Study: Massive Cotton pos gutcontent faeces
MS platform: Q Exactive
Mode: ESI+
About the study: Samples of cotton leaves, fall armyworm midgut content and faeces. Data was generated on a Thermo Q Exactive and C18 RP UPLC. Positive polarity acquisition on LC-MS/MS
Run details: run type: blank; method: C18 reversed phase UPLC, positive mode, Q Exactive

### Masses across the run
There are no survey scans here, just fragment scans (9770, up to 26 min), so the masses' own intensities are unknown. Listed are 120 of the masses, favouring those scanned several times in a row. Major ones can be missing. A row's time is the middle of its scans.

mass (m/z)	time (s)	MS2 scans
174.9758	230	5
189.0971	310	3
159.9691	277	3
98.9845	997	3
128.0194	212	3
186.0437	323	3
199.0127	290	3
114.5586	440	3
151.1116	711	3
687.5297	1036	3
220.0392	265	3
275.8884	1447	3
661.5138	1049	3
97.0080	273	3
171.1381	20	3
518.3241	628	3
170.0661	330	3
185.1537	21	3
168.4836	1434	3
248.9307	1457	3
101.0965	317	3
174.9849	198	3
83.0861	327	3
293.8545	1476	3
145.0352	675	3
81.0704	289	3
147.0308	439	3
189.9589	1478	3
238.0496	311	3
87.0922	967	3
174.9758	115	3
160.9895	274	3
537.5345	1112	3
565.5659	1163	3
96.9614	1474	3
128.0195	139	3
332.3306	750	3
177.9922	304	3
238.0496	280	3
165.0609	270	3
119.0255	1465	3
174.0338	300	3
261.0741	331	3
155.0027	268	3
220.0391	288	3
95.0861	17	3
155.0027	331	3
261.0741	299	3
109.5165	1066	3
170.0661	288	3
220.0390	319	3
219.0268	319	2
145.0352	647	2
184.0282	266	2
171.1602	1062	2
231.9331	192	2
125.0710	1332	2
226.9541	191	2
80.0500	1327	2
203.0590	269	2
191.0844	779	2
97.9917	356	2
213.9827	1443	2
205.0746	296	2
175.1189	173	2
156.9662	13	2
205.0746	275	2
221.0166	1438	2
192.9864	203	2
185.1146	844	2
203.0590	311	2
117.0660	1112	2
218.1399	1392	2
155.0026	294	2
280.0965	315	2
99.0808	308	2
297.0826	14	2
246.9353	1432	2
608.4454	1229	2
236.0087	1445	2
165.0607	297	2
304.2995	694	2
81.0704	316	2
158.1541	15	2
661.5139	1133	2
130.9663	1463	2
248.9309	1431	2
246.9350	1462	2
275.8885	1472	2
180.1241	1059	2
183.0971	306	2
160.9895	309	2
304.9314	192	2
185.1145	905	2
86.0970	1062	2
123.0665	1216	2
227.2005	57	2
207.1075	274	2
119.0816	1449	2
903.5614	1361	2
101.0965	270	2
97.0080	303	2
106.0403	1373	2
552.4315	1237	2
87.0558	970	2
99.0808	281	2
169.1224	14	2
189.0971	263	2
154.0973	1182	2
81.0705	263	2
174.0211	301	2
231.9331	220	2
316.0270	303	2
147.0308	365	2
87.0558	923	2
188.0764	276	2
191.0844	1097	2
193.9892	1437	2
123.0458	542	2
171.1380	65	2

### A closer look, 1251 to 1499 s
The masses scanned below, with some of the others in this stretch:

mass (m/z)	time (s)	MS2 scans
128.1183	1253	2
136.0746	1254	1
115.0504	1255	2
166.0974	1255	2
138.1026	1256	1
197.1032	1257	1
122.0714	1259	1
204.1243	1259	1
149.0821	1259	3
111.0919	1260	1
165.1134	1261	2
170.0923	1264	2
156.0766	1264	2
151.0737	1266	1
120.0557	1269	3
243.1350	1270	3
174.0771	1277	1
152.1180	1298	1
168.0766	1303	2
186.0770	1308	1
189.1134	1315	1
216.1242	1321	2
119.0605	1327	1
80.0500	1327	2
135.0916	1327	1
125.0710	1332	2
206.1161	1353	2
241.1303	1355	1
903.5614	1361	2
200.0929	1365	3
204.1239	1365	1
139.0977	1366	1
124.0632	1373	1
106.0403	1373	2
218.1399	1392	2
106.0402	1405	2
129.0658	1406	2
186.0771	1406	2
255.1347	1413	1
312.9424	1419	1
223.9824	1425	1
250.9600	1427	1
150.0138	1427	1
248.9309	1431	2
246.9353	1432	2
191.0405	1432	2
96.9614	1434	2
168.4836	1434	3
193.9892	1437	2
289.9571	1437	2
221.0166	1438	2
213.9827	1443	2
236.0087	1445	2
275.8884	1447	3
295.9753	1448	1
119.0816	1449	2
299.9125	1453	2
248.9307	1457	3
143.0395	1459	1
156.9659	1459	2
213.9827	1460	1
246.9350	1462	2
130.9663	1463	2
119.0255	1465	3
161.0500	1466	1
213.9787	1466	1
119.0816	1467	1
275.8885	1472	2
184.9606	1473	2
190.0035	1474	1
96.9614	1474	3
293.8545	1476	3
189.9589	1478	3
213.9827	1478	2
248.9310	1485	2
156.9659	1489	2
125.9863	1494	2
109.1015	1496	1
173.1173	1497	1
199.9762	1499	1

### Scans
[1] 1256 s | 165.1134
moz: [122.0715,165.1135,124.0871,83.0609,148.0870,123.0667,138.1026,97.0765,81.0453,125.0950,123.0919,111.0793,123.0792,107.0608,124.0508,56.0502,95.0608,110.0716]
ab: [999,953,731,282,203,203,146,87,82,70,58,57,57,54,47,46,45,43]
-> The ion is C8H13N4+. (p = 1.00).
Fragment ions: m/z 165.1135 C8H13N4+ precursor; m/z 148.0870 C8H10N3+ (loss of NH3); m/z 138.1026 C7H12N3+ (loss of HCN); m/z 124.0871 C6H10N3+ (loss of C2H3N); m/z 123.0919 C7H11N2+ (loss of CH2N2); m/z 123.0667 C5H7N4+ (loss of C3H6); m/z 122.0715 C6H8N3+ (loss of C2H5N); m/z 110.0716 C5H8N3+ (loss of C3H5N); m/z 107.0608 C6H7N2+ (loss of C2H6N2); m/z 97.0765 C5H9N2+ (loss of C3H4N2); m/z 95.0608 C5H7N2+ (loss of C3H6N2); m/z 83.0609 C4H7N2+ (loss of C4H6N2); m/z 81.0453 C4H5N2+ (loss of C4H8N2); m/z 56.0502 C3H6N+

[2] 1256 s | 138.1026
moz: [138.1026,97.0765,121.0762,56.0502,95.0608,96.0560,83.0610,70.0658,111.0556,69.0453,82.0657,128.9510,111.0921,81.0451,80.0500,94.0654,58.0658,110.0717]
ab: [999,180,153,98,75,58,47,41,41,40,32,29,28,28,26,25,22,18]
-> The ion is C7H12N3+. (p = 1.00).
Fragment ions: m/z 138.1026 C7H12N3+ precursor; m/z 121.0762 C7H9N2+ (loss of NH3); m/z 111.0921 C6H11N2+ (loss of HCN); m/z 110.0717 C5H8N3+ (loss of C2H4); m/z 97.0765 C5H9N2+ (loss of C2H3N); m/z 96.0560 C4H6N3+ (loss of C3H6); m/z 95.0608 C5H7N2+ (loss of C2H5N); m/z 94.0654 C6H8N+ (loss of CH4N2); m/z 83.0610 C4H7N2+ (loss of C3H5N); m/z 82.0657 C5H8N+ (loss of C2H4N2); m/z 81.0451 C4H5N2+ (loss of C3H7N); m/z 80.0500 C5H6N+ (loss of C2H6N2); m/z 70.0658 C4H8N+ (loss of C3H4N2); m/z 69.0453 C3H5N2+ (loss of C4H7N); m/z 58.0658 C3H8N+ (loss of C4H4N2); m/z 56.0502 C3H6N+ (loss of C4H6N2)

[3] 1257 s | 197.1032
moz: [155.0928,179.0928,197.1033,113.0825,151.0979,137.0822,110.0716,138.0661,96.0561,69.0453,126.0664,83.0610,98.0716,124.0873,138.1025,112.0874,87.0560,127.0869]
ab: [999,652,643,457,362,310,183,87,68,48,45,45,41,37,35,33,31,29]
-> The ion is C8H13N4O2+. (p = 0.99).
Fragment ions: m/z 197.1033 C8H13N4O2+ precursor; m/z 179.0928 C8H11N4O+ (loss of H2O); m/z 155.0928 C6H11N4O+ (loss of C2H2O); m/z 151.0979 C7H11N4+ (loss of CH2O2); m/z 138.0661 C6H8N3O+ (loss of C2H5NO); m/z 137.0822 C6H9N4+ (loss of C2H4O2); m/z 126.0664 C5H8N3O+ (loss of C3H5NO); m/z 113.0825 C4H9N4+ (loss of C4H4O2); m/z 110.0716 C5H8N3+ (loss of C3H5NO2); m/z 98.0716 C4H8N3+ (loss of C4H5NO2); m/z 96.0561 C4H6N3+; m/z 83.0610 C4H7N2+; m/z 69.0453 C3H5N2+

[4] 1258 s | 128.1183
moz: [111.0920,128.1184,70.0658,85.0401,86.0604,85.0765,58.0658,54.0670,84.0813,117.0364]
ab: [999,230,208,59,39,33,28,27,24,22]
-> The ion is C6H14N3+. (p = 1.00).
Ranked candidates for C6H13N3 [M+H]+: (2-methyl-1,4,5,6-tetrahydropyrimidin-6-yl)methanamine, CC1=NCCC(CN)N1 0.13; 3-(3-aminopropylamino)propanenitrile, N#CCCNCCCN 0.06; none of these 0.81
Fragment ions: m/z 128.1184 C6H14N3+ precursor; m/z 111.0920 C6H11N2+ (loss of NH3); m/z 70.0658 C4H8N+ (loss of C2H6N2)

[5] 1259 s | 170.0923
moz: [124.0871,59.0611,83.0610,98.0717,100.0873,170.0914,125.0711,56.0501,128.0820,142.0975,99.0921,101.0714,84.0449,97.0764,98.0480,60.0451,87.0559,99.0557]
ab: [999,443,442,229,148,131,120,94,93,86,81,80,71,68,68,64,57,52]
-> The ion is C7H12N3O2+. (p = 1.00).
Fragment ions: m/z 170.0914 C7H12N3O2+ precursor; m/z 142.0975 C6H12N3O+ (loss of CO); m/z 128.0820 C5H10N3O+ (loss of C2H2O); m/z 125.0711 C6H9N2O+ (loss of CH3NO); m/z 124.0871 C6H10N3+ (loss of CH2O2); m/z 101.0714 C4H9N2O+ (loss of C3H3NO); m/z 100.0873 C4H10N3+ (loss of C3H2O2); m/z 99.0921 C5H11N2+ (loss of C2HNO2); m/z 99.0557 C4H7N2O+ (loss of C3H5NO); m/z 98.0717 C4H8N3+ (loss of C3H4O2); m/z 97.0764 C5H9N2+ (loss of C2H3NO2); m/z 87.0559 C3H7N2O+ (loss of C4H5NO); m/z 84.0449 C4H6NO+ (loss of C3H6N2O); m/z 83.0610 C4H7N2+ (loss of C3H5NO2); m/z 60.0451 C2H6NO+; m/z 59.0611 C2H7N2+; m/z 56.0501 C3H6N+

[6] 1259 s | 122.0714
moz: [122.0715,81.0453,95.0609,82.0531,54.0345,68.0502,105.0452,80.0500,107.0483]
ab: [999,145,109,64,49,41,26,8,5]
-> The ion is C6H8N3+. (p = 1.00).
Fragment ions: m/z 122.0715 C6H8N3+ precursor; m/z 105.0452 C6H5N2+ (loss of NH3); m/z 95.0609 C5H7N2+ (loss of HCN); m/z 81.0453 C4H5N2+ (loss of C2H3N); m/z 80.0500 C5H6N+ (loss of CH2N2); m/z 68.0502 C4H6N+ (loss of C2H2N2); m/z 54.0345 C3H4N+ (loss of C3H4N2)

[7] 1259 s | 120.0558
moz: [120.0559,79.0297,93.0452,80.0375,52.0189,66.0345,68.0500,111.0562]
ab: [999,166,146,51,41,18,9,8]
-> The ion is C6H6N3+. (p = 1.00).
Fragment ions: m/z 120.0559 C6H6N3+ precursor; m/z 93.0452 C5H5N2+ (loss of HCN); m/z 80.0375 C4H4N2+•; m/z 79.0297 C4H3N2+ (loss of C2H3N); m/z 66.0345 C4H4N+ (loss of C2H2N2); m/z 52.0189 C3H2N+ (loss of C3H4N2)

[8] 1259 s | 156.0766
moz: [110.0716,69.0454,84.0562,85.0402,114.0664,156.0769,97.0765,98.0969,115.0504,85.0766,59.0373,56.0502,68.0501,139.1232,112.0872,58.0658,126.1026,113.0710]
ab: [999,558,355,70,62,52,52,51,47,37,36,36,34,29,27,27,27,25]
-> Ion C6H10N3O2+, likely [M+H]+ of C6H9N3O2; structure open. (p = 0.88).
Ranked candidates for C6H9N3O2 [M+H]+: histidine, NC(Cc1c[nH]cn1)C(=O)O 0.14; 3-(1-Pyrazolyl)-alanine, NC(Cn1cccn1)C(=O)O 0.07; 2-(pyrazol-1-ylamino)propanoic acid, CC(Nn1cccn1)C(=O)O 0.07; none of these 0.72
Fragment ions: m/z 156.0769 C6H10N3O2+ precursor; m/z 115.0504 C4H7N2O2+ (loss of C2H3N); m/z 114.0664 C4H8N3O+ (loss of C2H2O); m/z 110.0716 C5H8N3+ (loss of CH2O2); m/z 97.0765 C5H9N2+ (loss of CHNO2); m/z 85.0402 C3H5N2O+ (loss of C3H5NO); m/z 84.0562 C3H6N3+ (loss of C3H4O2); m/z 69.0454 C3H5N2+ (loss of C3H5NO2)

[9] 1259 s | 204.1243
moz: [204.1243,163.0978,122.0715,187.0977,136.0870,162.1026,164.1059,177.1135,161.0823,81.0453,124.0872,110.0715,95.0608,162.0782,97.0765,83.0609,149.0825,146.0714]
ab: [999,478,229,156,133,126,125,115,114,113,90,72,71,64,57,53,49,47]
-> The ion is C10H14N5+. (p = 1.00).
Fragment ions: m/z 204.1243 C10H14N5+ precursor; m/z 187.0977 C10H11N4+ (loss of NH3); m/z 164.1059 C8H12N4+•; m/z 163.0978 C8H11N4+ (loss of C2H3N); m/z 162.1026 C9H12N3+ (loss of CH2N2); m/z 162.0782 C7H8N5+ (loss of C3H6); m/z 161.0823 C8H9N4+ (loss of C2H5N); m/z 149.0825 C7H9N4+ (loss of C3H5N); m/z 146.0714 C8H8N3+ (loss of C2H6N2); m/z 136.0870 C7H10N3+ (loss of C3H4N2); m/z 124.0872 C6H10N3+ (loss of C4H4N2); m/z 122.0715 C6H8N3+ (loss of C4H6N2); m/z 110.0715 C5H8N3+ (loss of C5H6N2); m/z 97.0765 C5H9N2+; m/z 95.0608 C5H7N2+; m/z 83.0609 C4H7N2+; m/z 81.0453 C4H5N2+

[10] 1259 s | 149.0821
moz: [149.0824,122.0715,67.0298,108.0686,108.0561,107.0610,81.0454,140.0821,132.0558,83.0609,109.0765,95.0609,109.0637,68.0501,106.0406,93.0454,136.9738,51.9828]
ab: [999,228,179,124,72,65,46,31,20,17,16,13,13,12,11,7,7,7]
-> The ion is C7H9N4+. (p = 1.00).
Fragment ions: m/z 149.0824 C7H9N4+ precursor; m/z 132.0558 C7H6N3+ (loss of NH3); m/z 122.0715 C6H8N3+ (loss of HCN); m/z 109.0765 C6H9N2+ (loss of CN2); m/z 108.0686 C6H8N2+•; m/z 108.0561 C5H6N3+ (loss of C2H3N); m/z 107.0610 C6H7N2+ (loss of CH2N2); m/z 106.0406 C5H4N3+ (loss of C2H5N); m/z 95.0609 C5H7N2+ (loss of C2H2N2); m/z 83.0609 C4H7N2+ (loss of C3H2N2); m/z 81.0454 C4H5N2+ (loss of C3H4N2); m/z 68.0501 C4H6N+ (loss of C3H3N3); m/z 67.0298 C3H3N2+ (loss of C4H6N2)

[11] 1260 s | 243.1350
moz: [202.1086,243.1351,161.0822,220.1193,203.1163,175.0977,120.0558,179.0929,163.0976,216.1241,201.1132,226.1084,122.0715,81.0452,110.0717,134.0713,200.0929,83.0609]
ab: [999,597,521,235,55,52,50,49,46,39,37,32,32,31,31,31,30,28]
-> The ion is C12H15N6+. Another ion of the same compound would help confirm this. (p = 0.97).
Fragment ions: m/z 243.1351 C12H15N6+ precursor; m/z 202.1086 C10H12N5+ (loss of C2H3N); m/z 175.0977 C9H11N4+ (loss of C3H4N2); m/z 163.0976 C8H11N4+ (loss of C4H4N2); m/z 161.0822 C8H9N4+ (loss of C4H6N2); m/z 120.0558 C6H6N3+

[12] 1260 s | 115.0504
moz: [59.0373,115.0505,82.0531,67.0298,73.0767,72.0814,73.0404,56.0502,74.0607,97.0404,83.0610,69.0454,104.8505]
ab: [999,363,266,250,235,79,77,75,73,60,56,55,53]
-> Level 4: C4H6N2O2 | [M+H]+.
Fragment ions: m/z 115.0505 C4H7N2O2+ precursor; m/z 97.0404 C4H5N2O+ (loss of H2O); m/z 73.0404 C2H5N2O+ (loss of C2H2O); m/z 69.0454 C3H5N2+ (loss of CH2O2); m/z 67.0298 C3H3N2+ (loss of CH4O2); m/z 56.0502 C3H6N+ (loss of CHNO2)

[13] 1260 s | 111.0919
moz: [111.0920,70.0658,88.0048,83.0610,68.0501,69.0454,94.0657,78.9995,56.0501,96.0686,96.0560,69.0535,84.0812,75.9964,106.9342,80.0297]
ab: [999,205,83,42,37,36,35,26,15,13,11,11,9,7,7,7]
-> The ion is C6H11N2+. (p = 1.00).
Fragment ions: m/z 111.0920 C6H11N2+ precursor; m/z 94.0657 C6H8N+ (loss of NH3); m/z 84.0812 C5H10N+ (loss of HCN); m/z 83.0610 C4H7N2+ (loss of C2H4); m/z 70.0658 C4H8N+ (loss of C2H3N); m/z 69.0454 C3H5N2+ (loss of C3H6); m/z 68.0501 C4H6N+ (loss of C2H5N); m/z 56.0501 C3H6N+ (loss of C3H5N)

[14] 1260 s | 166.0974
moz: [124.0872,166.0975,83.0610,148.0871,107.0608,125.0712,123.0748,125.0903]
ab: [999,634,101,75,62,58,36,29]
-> Ion C8H12N3O+, likely [M+H]+ of C8H11N3O; structure open. (p = 0.99).
Fragment ions: m/z 166.0975 C8H12N3O+ precursor; m/z 148.0871 C8H10N3+ (loss of H2O); m/z 125.0712 C6H9N2O+ (loss of C2H3N); m/z 124.0872 C6H10N3+ (loss of C2H2O); m/z 107.0608 C6H7N2+ (loss of C2H5NO); m/z 83.0610 C4H7N2+ (loss of C4H5NO)

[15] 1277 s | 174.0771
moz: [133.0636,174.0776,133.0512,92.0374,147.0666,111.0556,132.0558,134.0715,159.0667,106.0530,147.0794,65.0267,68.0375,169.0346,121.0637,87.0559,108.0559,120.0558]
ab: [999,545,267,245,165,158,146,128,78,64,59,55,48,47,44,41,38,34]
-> The ion is C8H8N5+. (p = 0.97).
Fragment ions: m/z 174.0776 C8H8N5+ precursor; m/z 147.0666 C7H7N4+ (loss of HCN); m/z 134.0715 C7H8N3+ (loss of CN2); m/z 133.0636 C7H7N3+•; m/z 133.0512 C6H5N4+ (loss of C2H3N); m/z 132.0558 C7H6N3+ (loss of CH2N2); m/z 92.0374 C5H4N2+•

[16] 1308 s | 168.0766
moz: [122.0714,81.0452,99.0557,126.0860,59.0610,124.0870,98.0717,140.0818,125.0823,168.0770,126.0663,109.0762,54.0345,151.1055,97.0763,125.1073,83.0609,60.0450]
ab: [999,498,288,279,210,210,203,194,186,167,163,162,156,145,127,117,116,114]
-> Ion C7H10N3O2+, likely [M+H]+ of C7H9N3O2; structure open. (p = 0.74).
Ranked candidates for C7H9N3O2 [M+H]+: 2-(4-amino-2-methylpyrimidin-5-yl)acetic acid, Cc1ncc(CC(=O)O)c(N)n1 0.17; Spinacine, O=C(O)C1Cc2[nH]cnc2CN1 0.05; none of these 0.78
Fragment ions: m/z 168.0770 C7H10N3O2+ precursor; m/z 140.0818 C6H10N3O+ (loss of CO); m/z 126.0663 C5H8N3O+ (loss of C2H2O); m/z 124.0870 C6H10N3+ (loss of CO2); m/z 122.0714 C6H8N3+ (loss of CH2O2); m/z 109.0762 C6H9N2+ (loss of CHNO2); m/z 99.0557 C4H7N2O+ (loss of C3H3NO); m/z 98.0717 C4H8N3+ (loss of C3H2O2); m/z 97.0763 C5H9N2+ (loss of C2HNO2); m/z 83.0609 C4H7N2+ (loss of C3H3NO2); m/z 81.0452 C4H5N2+ (loss of C3H5NO2); m/z 60.0450 C2H6NO+; m/z 59.0610 C2H7N2+; m/z 54.0345 C3H4N+

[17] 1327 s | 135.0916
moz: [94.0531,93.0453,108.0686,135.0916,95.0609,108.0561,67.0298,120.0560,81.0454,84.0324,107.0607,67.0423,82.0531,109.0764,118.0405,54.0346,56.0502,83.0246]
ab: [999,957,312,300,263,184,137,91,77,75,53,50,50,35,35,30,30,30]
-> The ion is C8H11N2+. (p = 0.99).
Fragment ions: m/z 135.0916 C8H11N2+ precursor; m/z 108.0686 C6H8N2+•; m/z 107.0607 C6H7N2+ (loss of C2H4); m/z 95.0609 C5H7N2+ (loss of C3H4); m/z 94.0531 C5H6N2+•; m/z 93.0453 C5H5N2+ (loss of C3H6); m/z 81.0454 C4H5N2+ (loss of C4H6); m/z 67.0298 C3H3N2+ (loss of C5H8)

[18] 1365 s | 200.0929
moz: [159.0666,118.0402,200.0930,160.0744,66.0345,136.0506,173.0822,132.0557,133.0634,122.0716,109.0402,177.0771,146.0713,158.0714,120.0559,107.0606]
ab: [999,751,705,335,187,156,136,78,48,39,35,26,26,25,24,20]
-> The ion is C10H10N5+. (p = 1.00).
Fragment ions: m/z 200.0930 C10H10N5+ precursor; m/z 173.0822 C9H9N4+ (loss of HCN); m/z 160.0744 C8H8N4+•; m/z 159.0666 C8H7N4+ (loss of C2H3N); m/z 132.0557 C7H6N3+ (loss of C3H4N2); m/z 118.0402 C6H4N3+ (loss of C4H6N2); m/z 66.0345 C4H4N+

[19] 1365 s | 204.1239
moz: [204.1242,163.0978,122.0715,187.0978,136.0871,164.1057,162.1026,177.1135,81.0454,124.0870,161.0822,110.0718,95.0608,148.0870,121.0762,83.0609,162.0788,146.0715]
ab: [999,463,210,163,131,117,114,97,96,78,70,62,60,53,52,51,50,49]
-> The ion is C10H14N5+. (p = 1.00).
Fragment ions: m/z 204.1242 C10H14N5+ precursor; m/z 187.0978 C10H11N4+ (loss of NH3); m/z 164.1057 C8H12N4+•; m/z 163.0978 C8H11N4+ (loss of C2H3N); m/z 162.1026 C9H12N3+ (loss of CH2N2); m/z 162.0788 C7H8N5+ (loss of C3H6); m/z 161.0822 C8H9N4+ (loss of C2H5N); m/z 148.0870 C8H10N3+ (loss of C2H4N2); m/z 146.0715 C8H8N3+ (loss of C2H6N2); m/z 136.0871 C7H10N3+ (loss of C3H4N2); m/z 124.0870 C6H10N3+ (loss of C4H4N2); m/z 122.0715 C6H8N3+ (loss of C4H6N2); m/z 121.0762 C7H9N2+ (loss of C3H5N3); m/z 110.0718 C5H8N3+ (loss of C5H6N2); m/z 95.0608 C5H7N2+; m/z 83.0609 C4H7N2+; m/z 81.0454 C4H5N2+

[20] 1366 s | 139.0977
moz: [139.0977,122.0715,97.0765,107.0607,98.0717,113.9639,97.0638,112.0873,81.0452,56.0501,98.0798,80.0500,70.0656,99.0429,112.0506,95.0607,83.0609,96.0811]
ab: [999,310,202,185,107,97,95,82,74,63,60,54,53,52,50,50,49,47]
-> The ion is C6H11N4+. (p = 1.00).
Fragment ions: m/z 139.0977 C6H11N4+ precursor; m/z 122.0715 C6H8N3+ (loss of NH3); m/z 112.0873 C5H10N3+ (loss of HCN); m/z 98.0717 C4H8N3+ (loss of C2H3N); m/z 97.0765 C5H9N2+ (loss of CH2N2); m/z 95.0607 C5H7N2+ (loss of CH4N2); m/z 83.0609 C4H7N2+ (loss of C2H4N2); m/z 81.0452 C4H5N2+ (loss of C2H6N2); m/z 80.0500 C5H6N+ (loss of CH5N3); m/z 70.0656 C4H8N+ (loss of C2H3N3); m/z 56.0501 C3H6N+ (loss of C3H5N3)

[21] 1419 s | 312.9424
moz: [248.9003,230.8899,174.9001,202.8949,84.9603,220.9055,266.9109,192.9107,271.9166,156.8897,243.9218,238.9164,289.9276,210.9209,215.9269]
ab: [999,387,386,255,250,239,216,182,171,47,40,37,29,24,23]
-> Reads as inorganic or metal-containing ion. (p = 0.80)

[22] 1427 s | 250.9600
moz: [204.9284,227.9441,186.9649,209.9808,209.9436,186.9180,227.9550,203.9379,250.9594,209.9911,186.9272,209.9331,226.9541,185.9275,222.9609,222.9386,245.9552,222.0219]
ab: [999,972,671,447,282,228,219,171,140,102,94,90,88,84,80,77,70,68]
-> Reads as inorganic or metal-containing ion. (p = 0.80)

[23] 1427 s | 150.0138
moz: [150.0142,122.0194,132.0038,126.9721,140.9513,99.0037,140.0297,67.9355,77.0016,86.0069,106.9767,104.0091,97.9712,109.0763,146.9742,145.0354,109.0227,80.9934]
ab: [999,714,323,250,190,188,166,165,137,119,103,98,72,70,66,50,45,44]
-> Precursor loses H2O to 132.0038, CO to 122.0194, CH2O2 to 104.0091.

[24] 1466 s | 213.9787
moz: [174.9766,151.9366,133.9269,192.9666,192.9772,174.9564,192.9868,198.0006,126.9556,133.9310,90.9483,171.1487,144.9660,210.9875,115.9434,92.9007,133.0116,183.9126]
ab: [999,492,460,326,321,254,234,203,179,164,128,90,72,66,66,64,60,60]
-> Reads as inorganic or metal-containing ion. (p = 0.65)

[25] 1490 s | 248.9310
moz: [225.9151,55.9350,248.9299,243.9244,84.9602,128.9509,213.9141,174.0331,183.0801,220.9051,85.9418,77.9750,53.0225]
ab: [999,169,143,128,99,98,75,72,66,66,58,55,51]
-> Reads as inorganic or metal-containing ion. (p = 0.80)

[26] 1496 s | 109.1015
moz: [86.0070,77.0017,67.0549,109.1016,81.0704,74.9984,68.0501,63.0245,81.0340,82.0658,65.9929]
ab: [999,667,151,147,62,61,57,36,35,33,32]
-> Best ion formula, uncertain: C8H13+. May be an in-source fragment. Some main peaks are unassigned, so the spectrum may be mixed.

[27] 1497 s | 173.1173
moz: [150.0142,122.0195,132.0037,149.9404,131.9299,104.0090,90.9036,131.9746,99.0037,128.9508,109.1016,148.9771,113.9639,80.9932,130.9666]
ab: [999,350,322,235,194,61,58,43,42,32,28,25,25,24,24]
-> Best ion formula, uncertain: C9H17O3+. Another ion of the same compound would help confirm this. Some main peaks are unassigned, so the spectrum may be mixed.

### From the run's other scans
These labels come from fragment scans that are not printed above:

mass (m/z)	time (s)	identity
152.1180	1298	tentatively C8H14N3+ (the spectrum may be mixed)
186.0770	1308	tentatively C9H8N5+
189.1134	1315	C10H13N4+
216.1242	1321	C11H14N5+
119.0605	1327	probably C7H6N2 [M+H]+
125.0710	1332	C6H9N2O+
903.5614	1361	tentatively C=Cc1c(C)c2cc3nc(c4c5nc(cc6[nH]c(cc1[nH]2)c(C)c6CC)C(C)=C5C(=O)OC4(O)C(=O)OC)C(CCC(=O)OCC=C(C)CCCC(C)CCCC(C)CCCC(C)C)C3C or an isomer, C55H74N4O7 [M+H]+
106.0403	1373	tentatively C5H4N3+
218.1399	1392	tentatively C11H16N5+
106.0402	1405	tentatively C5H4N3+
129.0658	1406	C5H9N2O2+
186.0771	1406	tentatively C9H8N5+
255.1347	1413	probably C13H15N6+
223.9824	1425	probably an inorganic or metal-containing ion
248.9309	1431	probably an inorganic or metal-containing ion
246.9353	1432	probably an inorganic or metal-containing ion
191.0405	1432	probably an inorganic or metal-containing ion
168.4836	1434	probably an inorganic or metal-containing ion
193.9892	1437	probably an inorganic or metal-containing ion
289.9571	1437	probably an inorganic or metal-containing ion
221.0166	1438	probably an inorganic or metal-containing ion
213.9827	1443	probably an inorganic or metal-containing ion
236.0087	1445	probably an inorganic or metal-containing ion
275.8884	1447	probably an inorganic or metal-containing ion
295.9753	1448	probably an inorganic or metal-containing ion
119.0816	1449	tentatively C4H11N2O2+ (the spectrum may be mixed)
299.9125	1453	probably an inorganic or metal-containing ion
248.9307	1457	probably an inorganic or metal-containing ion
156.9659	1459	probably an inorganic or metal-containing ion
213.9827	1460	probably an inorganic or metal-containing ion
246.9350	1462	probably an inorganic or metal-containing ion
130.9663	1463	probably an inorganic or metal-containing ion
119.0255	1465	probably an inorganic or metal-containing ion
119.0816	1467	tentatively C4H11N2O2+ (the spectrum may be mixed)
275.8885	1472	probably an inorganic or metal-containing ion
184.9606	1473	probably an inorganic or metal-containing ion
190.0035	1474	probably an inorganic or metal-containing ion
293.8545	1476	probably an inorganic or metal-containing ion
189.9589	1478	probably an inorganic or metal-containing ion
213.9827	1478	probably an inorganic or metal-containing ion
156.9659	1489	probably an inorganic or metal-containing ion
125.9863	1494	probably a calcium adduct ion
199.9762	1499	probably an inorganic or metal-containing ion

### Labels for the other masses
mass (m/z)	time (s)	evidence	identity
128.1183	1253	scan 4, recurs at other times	C6H14N3+ (perhaps background, or a peak's tail)
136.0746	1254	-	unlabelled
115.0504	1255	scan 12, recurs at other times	probably C4H6N2O2 [M+H]+ (perhaps background, or a peak's tail)
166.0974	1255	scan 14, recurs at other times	probably C8H11N3O [M+H]+ (perhaps background, or a peak's tail)
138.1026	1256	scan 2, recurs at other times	C7H12N3+ (perhaps background, or a peak's tail)
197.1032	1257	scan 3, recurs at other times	C8H13N4O2+ (perhaps background, or a peak's tail)
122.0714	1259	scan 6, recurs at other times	C6H8N3+ (perhaps background, or a peak's tail)
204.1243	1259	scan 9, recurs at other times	C10H14N5+ (perhaps background, or a peak's tail)
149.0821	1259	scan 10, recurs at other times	C7H9N4+ (perhaps background, or a peak's tail)
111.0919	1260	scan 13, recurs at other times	C6H11N2+ (perhaps background, or a peak's tail)
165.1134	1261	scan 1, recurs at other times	C8H13N4+ (perhaps background, or a peak's tail)
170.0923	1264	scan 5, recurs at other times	C7H12N3O2+ (perhaps background, or a peak's tail)
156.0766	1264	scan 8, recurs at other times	probably C6H9N3O2 [M+H]+ (perhaps background, or a peak's tail)
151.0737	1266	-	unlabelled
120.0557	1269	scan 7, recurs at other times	C6H6N3+ (perhaps background, or a peak's tail)
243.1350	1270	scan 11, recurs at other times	probably C12H15N6+ (perhaps background, or a peak's tail)
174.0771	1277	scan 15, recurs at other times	C8H8N5+ (perhaps background, or a peak's tail)
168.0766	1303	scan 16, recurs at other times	probably C7H9N3O2 [M+H]+ (perhaps background, or a peak's tail)
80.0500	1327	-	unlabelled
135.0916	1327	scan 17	C8H11N2+
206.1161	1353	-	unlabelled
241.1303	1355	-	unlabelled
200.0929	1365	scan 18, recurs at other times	C10H10N5+ (perhaps background, or a peak's tail)
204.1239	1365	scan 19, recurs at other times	C10H14N5+ (perhaps background, or a peak's tail)
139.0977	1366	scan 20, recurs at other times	C6H11N4+ (perhaps background, or a peak's tail)
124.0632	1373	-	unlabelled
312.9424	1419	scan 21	probably an inorganic or metal-containing ion
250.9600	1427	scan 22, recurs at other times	probably an inorganic or metal-containing ion (perhaps background, or a peak's tail)
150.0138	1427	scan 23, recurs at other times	unlabelled (perhaps background, or a peak's tail)
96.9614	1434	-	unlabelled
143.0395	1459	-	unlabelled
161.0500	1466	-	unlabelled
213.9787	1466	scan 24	probably an inorganic or metal-containing ion
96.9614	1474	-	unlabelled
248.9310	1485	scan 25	probably an inorganic or metal-containing ion
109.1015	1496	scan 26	tentatively C8H13+ (the spectrum may be mixed)
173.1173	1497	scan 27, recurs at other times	tentatively C9H17O3+ (the spectrum may be mixed) (perhaps background, or a peak's tail)